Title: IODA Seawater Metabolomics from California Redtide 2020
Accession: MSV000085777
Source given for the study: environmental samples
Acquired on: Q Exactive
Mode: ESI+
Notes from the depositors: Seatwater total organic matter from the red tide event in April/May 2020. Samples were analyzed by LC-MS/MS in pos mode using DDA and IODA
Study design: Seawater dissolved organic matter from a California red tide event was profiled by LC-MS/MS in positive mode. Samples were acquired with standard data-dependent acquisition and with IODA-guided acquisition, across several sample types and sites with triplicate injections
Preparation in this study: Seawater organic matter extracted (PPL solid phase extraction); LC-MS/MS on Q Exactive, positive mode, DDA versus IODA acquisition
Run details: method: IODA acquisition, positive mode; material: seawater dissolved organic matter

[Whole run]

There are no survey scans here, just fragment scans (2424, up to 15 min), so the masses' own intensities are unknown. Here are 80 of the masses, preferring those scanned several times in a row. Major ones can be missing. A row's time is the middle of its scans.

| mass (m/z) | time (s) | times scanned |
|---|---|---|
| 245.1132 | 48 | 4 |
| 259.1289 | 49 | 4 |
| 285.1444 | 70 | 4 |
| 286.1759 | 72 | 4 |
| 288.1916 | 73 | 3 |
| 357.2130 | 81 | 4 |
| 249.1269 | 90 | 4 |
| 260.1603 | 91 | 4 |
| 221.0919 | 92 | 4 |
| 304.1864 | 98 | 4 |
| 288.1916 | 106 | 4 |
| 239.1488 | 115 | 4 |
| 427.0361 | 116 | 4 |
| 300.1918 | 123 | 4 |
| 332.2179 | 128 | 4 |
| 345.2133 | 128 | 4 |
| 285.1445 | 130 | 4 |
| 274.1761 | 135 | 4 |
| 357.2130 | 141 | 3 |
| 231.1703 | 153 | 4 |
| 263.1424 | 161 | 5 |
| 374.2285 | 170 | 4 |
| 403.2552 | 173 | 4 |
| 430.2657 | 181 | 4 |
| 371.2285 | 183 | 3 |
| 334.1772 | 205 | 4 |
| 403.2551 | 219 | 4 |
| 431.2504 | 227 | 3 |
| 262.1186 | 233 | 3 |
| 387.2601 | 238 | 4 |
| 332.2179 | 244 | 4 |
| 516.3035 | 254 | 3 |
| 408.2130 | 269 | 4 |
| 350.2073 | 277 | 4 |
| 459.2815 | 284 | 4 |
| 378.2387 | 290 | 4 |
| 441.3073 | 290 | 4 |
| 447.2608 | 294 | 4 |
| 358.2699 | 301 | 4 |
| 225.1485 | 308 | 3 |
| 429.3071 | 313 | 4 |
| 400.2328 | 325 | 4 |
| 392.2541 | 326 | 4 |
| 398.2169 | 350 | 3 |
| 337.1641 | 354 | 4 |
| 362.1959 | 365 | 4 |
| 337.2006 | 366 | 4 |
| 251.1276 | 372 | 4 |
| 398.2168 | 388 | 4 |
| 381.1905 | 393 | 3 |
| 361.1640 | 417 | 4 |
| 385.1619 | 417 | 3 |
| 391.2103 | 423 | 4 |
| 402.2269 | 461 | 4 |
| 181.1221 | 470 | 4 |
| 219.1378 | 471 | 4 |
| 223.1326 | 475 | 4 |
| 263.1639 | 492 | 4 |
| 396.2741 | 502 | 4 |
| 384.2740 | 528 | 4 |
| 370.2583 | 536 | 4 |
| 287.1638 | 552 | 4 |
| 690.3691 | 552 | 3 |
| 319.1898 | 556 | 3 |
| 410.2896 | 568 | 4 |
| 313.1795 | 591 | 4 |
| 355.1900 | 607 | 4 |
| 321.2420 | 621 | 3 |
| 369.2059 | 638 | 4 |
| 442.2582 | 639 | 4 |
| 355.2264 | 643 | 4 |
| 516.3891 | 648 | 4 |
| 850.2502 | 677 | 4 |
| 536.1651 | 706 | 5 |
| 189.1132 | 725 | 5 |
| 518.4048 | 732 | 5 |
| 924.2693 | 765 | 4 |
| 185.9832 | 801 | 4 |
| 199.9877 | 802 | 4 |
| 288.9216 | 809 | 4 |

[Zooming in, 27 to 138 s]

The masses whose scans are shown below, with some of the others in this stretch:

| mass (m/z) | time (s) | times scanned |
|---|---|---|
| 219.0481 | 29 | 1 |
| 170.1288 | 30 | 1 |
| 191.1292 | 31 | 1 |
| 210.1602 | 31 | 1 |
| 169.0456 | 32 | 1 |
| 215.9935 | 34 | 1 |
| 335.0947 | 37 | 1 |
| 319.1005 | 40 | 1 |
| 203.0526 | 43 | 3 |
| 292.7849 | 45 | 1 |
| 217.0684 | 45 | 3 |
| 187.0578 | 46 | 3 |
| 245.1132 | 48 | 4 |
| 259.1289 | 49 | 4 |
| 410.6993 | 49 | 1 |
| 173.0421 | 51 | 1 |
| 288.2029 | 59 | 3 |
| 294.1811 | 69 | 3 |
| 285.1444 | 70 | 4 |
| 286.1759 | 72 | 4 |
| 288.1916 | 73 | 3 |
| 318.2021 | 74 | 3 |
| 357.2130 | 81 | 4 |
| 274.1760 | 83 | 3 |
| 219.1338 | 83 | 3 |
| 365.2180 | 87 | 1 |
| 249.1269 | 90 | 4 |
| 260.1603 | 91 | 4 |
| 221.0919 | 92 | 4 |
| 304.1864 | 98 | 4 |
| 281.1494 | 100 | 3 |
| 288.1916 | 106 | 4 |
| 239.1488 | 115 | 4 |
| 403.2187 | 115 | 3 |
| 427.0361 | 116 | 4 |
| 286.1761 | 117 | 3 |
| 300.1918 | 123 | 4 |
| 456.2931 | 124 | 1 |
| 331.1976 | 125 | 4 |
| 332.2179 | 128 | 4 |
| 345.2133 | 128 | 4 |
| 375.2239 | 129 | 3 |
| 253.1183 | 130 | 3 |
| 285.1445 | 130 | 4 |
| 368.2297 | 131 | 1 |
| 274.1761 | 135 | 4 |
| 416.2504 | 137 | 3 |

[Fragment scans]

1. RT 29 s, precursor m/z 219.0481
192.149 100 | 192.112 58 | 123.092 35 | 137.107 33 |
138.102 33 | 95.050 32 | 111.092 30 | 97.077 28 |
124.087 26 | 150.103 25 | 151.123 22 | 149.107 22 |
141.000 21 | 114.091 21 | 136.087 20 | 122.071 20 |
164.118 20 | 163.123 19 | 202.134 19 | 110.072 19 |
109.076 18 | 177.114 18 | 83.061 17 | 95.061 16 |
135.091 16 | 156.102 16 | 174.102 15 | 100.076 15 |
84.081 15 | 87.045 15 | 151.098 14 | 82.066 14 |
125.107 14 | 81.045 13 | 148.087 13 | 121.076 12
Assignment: Losses from the precursor: C6H6 to 141.000. Fragments with one fitting formula: 122.071 C6H8N3+, 110.072 C5H8N3+, 95.061 C5H7N2+, 87.045 C4H7O2+, 83.061 C4H7N2+, 81.045 C4H5N2+.

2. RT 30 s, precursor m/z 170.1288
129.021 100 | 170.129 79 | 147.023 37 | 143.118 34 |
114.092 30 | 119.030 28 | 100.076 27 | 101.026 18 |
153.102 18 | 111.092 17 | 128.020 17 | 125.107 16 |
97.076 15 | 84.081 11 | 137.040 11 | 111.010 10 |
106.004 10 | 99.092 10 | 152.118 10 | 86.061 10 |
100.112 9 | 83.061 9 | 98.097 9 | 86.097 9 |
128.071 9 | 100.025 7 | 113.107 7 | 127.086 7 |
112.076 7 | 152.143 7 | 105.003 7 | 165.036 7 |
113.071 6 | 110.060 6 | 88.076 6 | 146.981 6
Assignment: Ion C8H16N3O+, likely [M+H]+ of C8H15N3O; structure open.

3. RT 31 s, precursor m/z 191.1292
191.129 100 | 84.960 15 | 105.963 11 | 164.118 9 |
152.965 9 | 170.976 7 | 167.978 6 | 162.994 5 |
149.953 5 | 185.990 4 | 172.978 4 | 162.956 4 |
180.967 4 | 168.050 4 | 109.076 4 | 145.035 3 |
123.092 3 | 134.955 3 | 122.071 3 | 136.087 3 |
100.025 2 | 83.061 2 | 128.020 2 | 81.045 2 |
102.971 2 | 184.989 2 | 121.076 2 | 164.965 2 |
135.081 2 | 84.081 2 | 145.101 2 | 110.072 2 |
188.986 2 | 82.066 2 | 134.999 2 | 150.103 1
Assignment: Ion formula probably C10H15N4+. This spectrum alone may not be enough to confirm it.

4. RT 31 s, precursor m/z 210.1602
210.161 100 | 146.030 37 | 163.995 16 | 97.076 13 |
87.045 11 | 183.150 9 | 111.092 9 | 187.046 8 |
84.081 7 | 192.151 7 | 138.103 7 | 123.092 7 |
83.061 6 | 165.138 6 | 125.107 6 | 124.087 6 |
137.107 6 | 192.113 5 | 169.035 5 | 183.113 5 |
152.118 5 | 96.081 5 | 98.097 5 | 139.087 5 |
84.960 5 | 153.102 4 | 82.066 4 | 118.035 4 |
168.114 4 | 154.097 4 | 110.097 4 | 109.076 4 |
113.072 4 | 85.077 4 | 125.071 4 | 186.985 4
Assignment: Losses from the precursor: H2O to 192.151, HCN to 183.150, C3H6 to 168.114, CH3NO to 165.138. Fragments with one fitting formula: 165.138 C10H17N2+, 154.097 C7H12N3O+, 153.102 C8H13N2O+, 152.118 C8H14N3+, 139.087 C7H11N2O+, 138.103 C7H12N3+, 137.107 C8H13N2+, 125.107 C7H13N2+, 125.071 C6H9N2O+, 124.087 C6H10N3+, 123.092 C7H11N2+, 113.072 C5H9N2O+, 111.092 C6H11N2+, 110.097 C7H12N+, 109.076 C6H9N2+, 97.076 C5H9N2+, 96.081 C6H10N+, 85.077 C4H9N2+, 84.081 C5H10N+, 83.061 C4H7N2+.

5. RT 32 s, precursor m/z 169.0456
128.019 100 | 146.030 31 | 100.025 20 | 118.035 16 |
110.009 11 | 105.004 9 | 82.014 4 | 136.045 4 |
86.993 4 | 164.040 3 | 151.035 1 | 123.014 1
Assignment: Probably not a sample metabolite as such: magnesium adduct ion, MgC5H9N2O3+.

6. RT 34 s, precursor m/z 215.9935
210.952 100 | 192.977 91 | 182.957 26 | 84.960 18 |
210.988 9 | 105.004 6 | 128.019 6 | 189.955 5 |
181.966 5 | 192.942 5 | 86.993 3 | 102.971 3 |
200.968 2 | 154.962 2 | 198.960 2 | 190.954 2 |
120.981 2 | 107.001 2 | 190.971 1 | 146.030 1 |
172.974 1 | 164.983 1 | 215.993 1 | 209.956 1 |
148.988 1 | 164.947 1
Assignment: Reads as inorganic or metal-containing ion.

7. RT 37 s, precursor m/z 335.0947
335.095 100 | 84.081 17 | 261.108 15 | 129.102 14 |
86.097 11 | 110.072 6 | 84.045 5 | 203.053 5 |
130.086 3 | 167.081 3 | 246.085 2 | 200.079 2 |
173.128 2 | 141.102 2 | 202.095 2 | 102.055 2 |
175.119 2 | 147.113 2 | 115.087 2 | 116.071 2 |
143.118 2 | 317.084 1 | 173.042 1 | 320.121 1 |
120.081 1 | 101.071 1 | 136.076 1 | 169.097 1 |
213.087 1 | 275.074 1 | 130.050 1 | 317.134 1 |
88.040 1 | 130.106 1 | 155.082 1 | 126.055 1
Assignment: Losses from the precursor: C5H8O4 to 203.053. Fragments with one fitting formula: 167.081 C8H11N2O2+, 155.082 C7H11N2O2+, 141.102 C7H13N2O+, 130.086 C6H12NO2+, 130.050 C5H8NO3+, 129.102 C6H13N2O+, 126.055 C6H8NO2+, 120.081 C8H10N+, 116.071 C5H10NO2+, 115.087 C5H11N2O+, 110.072 C5H8N3+, 102.055 C4H8NO2+, 101.071 C4H9N2O+, 88.040 C3H6NO2+, 86.097 C5H12N+, 84.081 C5H10N+, 84.045 C4H6NO+.

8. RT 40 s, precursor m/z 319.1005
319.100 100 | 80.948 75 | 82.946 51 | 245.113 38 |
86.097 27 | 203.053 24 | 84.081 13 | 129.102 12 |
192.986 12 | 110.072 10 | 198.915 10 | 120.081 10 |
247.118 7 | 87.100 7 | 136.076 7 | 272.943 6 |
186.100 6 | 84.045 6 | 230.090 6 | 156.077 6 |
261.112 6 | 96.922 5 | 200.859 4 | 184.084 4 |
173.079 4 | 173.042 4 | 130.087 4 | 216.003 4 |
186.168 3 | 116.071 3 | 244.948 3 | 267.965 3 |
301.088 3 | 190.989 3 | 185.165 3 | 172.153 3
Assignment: Fragments with one fitting formula: 156.077 C6H10N3O2+, 136.076 C8H10NO+, 130.087 C6H12NO2+, 129.102 C6H13N2O+, 110.072 C5H8N3+, 86.097 C5H12N+, 84.081 C5H10N+.

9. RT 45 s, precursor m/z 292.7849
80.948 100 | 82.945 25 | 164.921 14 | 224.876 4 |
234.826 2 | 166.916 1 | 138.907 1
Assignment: Reads as inorganic or metal-containing ion.

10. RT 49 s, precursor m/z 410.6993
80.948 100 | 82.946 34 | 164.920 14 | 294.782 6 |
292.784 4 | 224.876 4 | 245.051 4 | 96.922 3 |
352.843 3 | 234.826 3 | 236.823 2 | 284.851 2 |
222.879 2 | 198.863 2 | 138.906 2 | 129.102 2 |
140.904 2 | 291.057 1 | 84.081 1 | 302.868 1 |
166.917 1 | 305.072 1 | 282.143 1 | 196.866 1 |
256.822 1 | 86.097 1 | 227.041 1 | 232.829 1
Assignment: Reads as inorganic or metal-containing ion.

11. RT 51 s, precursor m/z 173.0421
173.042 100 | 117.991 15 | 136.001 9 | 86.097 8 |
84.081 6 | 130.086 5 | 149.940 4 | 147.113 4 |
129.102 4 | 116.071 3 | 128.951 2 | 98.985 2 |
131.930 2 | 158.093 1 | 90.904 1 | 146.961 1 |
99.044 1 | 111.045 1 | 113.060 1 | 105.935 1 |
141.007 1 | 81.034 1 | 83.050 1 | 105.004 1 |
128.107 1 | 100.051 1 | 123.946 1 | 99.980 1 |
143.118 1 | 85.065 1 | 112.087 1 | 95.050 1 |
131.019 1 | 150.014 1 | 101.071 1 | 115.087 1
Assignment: Fragments with one fitting formula: 100.051 C3H6N3O+.

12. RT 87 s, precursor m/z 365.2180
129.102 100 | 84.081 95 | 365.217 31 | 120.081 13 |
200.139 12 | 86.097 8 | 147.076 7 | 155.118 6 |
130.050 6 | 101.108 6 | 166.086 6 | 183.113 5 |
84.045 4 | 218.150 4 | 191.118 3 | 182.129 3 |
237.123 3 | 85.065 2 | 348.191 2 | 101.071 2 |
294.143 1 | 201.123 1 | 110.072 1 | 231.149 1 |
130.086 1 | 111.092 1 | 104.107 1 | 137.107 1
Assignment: Tentatively Lys-Ala-Phe, CC(NC(=O)C(N)CCCCN)C(=O)NC(Cc1ccccc1)C(=O)O or a related isomer (C18H28N4O4, [M+H]+).
Fragment ions: 84.045 C4H6NO+ | 84.081 C5H10N+ | 86.097 C5H12N+ | 101.108 C5H13N2+ | 120.081 C8H10N+ | 129.102 C6H13N2O+ | 130.050 C5H8NO3+ | 155.118 C8H15N2O+ | 166.086 C9H12NO2+ | 183.113 C9H15N2O2+ | 200.139 C9H18N3O2+ | 365.217 precursor

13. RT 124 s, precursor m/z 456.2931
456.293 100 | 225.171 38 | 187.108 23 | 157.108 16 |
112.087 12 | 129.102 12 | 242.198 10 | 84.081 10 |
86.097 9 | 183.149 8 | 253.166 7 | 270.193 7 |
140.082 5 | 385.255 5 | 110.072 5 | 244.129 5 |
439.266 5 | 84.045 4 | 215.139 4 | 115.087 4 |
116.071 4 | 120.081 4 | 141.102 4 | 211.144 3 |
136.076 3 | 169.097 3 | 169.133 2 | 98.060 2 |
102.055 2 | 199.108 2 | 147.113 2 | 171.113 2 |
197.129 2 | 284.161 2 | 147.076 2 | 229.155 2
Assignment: Ion formula probably C20H38N7O5+.
Fragment ions: 84.045 C4H6NO+ | 84.081 C5H10N+ | 86.097 C5H12N+ | 98.060 C5H8NO+ | 102.055 C4H8NO2+ | 110.072 C5H8N3+ | 112.087 C5H10N3+ | 115.087 C5H11N2O+ | 116.071 C5H10NO2+ | 120.081 C8H10N+ | 129.102 C6H13N2O+ | 136.076 C8H10NO+ | 140.082 C6H10N3O+ | 141.102 C7H13N2O+ | 147.113 C6H15N2O2+ | 157.108 C6H13N4O+ | 169.097 C8H13N2O2+ | 169.133 C9H17N2O+ | 171.113 C8H15N2O2+ | 183.149 C10H19N2O+ | 187.108 C8H15N2O3+ | 197.129 C10H17N2O2+ | 199.108 C9H15N2O3+ | 211.144 C11H19N2O2+ | 215.139 C10H19N2O3+ | 225.171 C11H21N4O+ | 229.155 C11H21N2O3+ | 242.198 C11H24N5O+ | 244.129 C10H18N3O4+ | 253.166 C12H21N4O2+ | 270.193 C12H24N5O2+ | 284.161 C13H22N3O4+ | 385.255 C17H33N6O4+ | 439.266 C20H35N6O5+ | 456.293 precursor

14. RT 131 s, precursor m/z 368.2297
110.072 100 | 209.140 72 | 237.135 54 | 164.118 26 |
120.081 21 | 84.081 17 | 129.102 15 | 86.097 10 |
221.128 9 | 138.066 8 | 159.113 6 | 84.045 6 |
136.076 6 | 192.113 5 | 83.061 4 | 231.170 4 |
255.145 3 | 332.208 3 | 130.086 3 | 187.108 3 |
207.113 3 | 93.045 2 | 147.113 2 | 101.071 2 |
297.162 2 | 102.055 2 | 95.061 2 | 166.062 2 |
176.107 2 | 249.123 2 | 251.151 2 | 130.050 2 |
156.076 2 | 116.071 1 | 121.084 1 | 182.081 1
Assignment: Ion C17H30N5O4+, likely [M+H]+ of C17H29N5O4; structure open.
Fragment ions: 83.061 C4H7N2+ | 84.045 C4H6NO+ | 84.081 C5H10N+ | 86.097 C5H12N+ | 110.072 C5H8N3+ | 120.081 C8H10N+ | 129.102 C6H13N2O+ | 136.076 C8H10NO+ | 138.066 C6H8N3O+ | 159.113 C7H15N2O2+ | 164.118 C9H14N3+ | 192.113 C10H14N3O+ | 209.140 C10H17N4O+ | 221.128 C12H17N2O2+ | 231.170 C11H23N2O3+ | 237.135 C11H17N4O2+
Chance of each structure for C17H29N5O4 [M+H]+: CCC(C)C(NC(=O)C(NC(=O)C(N)Cc1cnc[nH]1)C(C)C)C(=O)O 0.17 | CC(C)CC(NC(=O)C(NC(=O)C(N)Cc1cnc[nH]1)C(C)C)C(=O)O 0.06 | other 0.77

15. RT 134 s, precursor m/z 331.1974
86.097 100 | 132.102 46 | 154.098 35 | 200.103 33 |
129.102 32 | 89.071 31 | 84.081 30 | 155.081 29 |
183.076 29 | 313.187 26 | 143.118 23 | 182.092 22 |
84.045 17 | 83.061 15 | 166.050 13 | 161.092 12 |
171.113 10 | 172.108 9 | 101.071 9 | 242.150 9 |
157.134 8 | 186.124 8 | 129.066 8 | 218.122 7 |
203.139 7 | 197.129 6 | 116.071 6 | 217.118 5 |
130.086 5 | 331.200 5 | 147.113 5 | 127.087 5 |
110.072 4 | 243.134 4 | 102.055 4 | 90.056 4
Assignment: Ion C14H27N4O5+, likely [M+H]+ of C14H26N4O5; structure open. This scan alone may not settle the call.
Fragment ions: 83.061 C4H7N2+ | 84.045 C4H6NO+ | 84.081 C5H10N+ | 86.097 C5H12N+ | 89.071 C3H9N2O+ | 101.071 C4H9N2O+ | 102.055 C4H8NO2+ | 110.072 C5H8N3+ | 116.071 C5H10NO2+ | 127.087 C6H11N2O+ | 129.066 C5H9N2O2+ | 129.102 C6H13N2O+ | 130.086 C6H12NO2+ | 132.102 C6H14NO2+ | 143.118 C7H15N2O+ | 147.113 C6H15N2O2+ | 154.098 C7H12N3O+ | 155.081 C7H11N2O2+ | 157.134 C8H17N2O+ | 161.092 C6H13N2O3+ | 166.050 C8H8NO3+ | 171.113 C8H15N2O2+ | 172.108 C7H14N3O2+ | 182.092 C8H12N3O2+ | 183.076 C8H11N2O3+ | 186.124 C8H16N3O2+ | 197.129 C10H17N2O2+ | 200.103 C8H14N3O3+ | 203.139 C9H19N2O3+ | 217.118 C9H17N2O4+ | 242.150 C11H20N3O3+ | 243.134 C11H19N2O4+ | 313.187 C14H25N4O4+ | 331.200 precursor

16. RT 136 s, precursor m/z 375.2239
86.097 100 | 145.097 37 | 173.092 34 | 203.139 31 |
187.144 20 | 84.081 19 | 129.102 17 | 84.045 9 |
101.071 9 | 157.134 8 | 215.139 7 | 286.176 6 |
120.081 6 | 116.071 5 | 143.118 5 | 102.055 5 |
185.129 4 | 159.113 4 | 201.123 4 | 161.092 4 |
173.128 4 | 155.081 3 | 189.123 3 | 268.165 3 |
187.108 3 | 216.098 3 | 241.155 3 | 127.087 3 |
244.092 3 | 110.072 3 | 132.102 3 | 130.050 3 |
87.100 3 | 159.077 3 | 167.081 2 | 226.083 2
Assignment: Ion C16H31N4O6+, likely [M+H]+ of C16H30N4O6; structure open.
Fragment ions: 84.045 C4H6NO+ | 84.081 C5H10N+ | 86.097 C5H12N+ | 101.071 C4H9N2O+ | 102.055 C4H8NO2+ | 116.071 C5H10NO2+ | 120.081 C8H10N+ | 129.102 C6H13N2O+ | 143.118 C7H15N2O+ | 157.134 C8H17N2O+ | 173.092 C7H13N2O3+ | 185.129 C9H17N2O2+ | 187.144 C9H19N2O2+ | 203.139 C9H19N2O3+ | 215.139 C10H19N2O3+ | 286.176 C13H24N3O4+

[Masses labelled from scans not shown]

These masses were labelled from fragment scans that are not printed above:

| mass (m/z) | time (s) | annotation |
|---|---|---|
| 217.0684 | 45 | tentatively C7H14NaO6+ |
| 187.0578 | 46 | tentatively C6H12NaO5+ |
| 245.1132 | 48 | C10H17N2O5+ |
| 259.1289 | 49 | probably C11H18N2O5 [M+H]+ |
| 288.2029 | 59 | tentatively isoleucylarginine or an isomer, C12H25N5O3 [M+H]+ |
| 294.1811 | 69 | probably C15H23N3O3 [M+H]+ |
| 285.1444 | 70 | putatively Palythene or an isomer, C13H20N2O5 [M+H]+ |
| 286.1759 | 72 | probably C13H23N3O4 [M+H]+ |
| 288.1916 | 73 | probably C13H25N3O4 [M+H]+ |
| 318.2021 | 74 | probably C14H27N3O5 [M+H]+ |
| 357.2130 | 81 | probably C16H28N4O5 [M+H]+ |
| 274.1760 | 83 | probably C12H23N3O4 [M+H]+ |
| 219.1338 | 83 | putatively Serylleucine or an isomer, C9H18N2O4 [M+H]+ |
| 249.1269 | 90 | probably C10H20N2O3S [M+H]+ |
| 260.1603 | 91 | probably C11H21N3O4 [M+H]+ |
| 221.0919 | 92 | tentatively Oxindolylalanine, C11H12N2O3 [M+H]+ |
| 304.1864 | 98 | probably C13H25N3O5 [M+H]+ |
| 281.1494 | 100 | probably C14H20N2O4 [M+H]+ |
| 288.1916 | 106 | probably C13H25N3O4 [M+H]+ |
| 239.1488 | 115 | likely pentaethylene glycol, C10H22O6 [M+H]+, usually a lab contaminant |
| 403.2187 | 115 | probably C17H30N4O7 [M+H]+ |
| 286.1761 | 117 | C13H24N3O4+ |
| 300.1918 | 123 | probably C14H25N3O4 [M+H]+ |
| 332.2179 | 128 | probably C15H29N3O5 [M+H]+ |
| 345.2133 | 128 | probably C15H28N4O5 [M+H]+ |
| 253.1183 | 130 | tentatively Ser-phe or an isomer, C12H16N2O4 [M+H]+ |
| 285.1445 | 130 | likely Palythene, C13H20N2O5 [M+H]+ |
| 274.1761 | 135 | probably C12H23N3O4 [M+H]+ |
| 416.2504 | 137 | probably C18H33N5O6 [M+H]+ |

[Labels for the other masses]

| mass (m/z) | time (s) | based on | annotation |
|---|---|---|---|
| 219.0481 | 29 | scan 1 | not assigned |
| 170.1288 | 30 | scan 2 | probably C8H15N3O [M+H]+ |
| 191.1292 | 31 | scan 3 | tentatively C10H15N4+ |
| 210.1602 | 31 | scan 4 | not assigned |
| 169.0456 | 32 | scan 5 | probably a magnesium adduct ion |
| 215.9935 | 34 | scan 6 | probably an inorganic or metal-containing ion |
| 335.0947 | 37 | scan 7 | not assigned |
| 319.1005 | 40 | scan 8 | not assigned |
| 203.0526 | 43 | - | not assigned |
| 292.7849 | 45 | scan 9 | probably an inorganic or metal-containing ion |
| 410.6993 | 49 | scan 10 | probably an inorganic or metal-containing ion |
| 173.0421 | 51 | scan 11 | not assigned |
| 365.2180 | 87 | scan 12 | tentatively Lys-Ala-Phe or an isomer, C18H28N4O4 [M+H]+ |
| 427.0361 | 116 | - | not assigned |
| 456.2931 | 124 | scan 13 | tentatively C20H38N7O5+ |
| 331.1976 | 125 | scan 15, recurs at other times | probably C14H26N4O5 [M+H]+ (perhaps background, or a peak's tail) |
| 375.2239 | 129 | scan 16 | probably C16H30N4O6 [M+H]+ |
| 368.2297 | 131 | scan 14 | probably C17H29N5O4 [M+H]+ |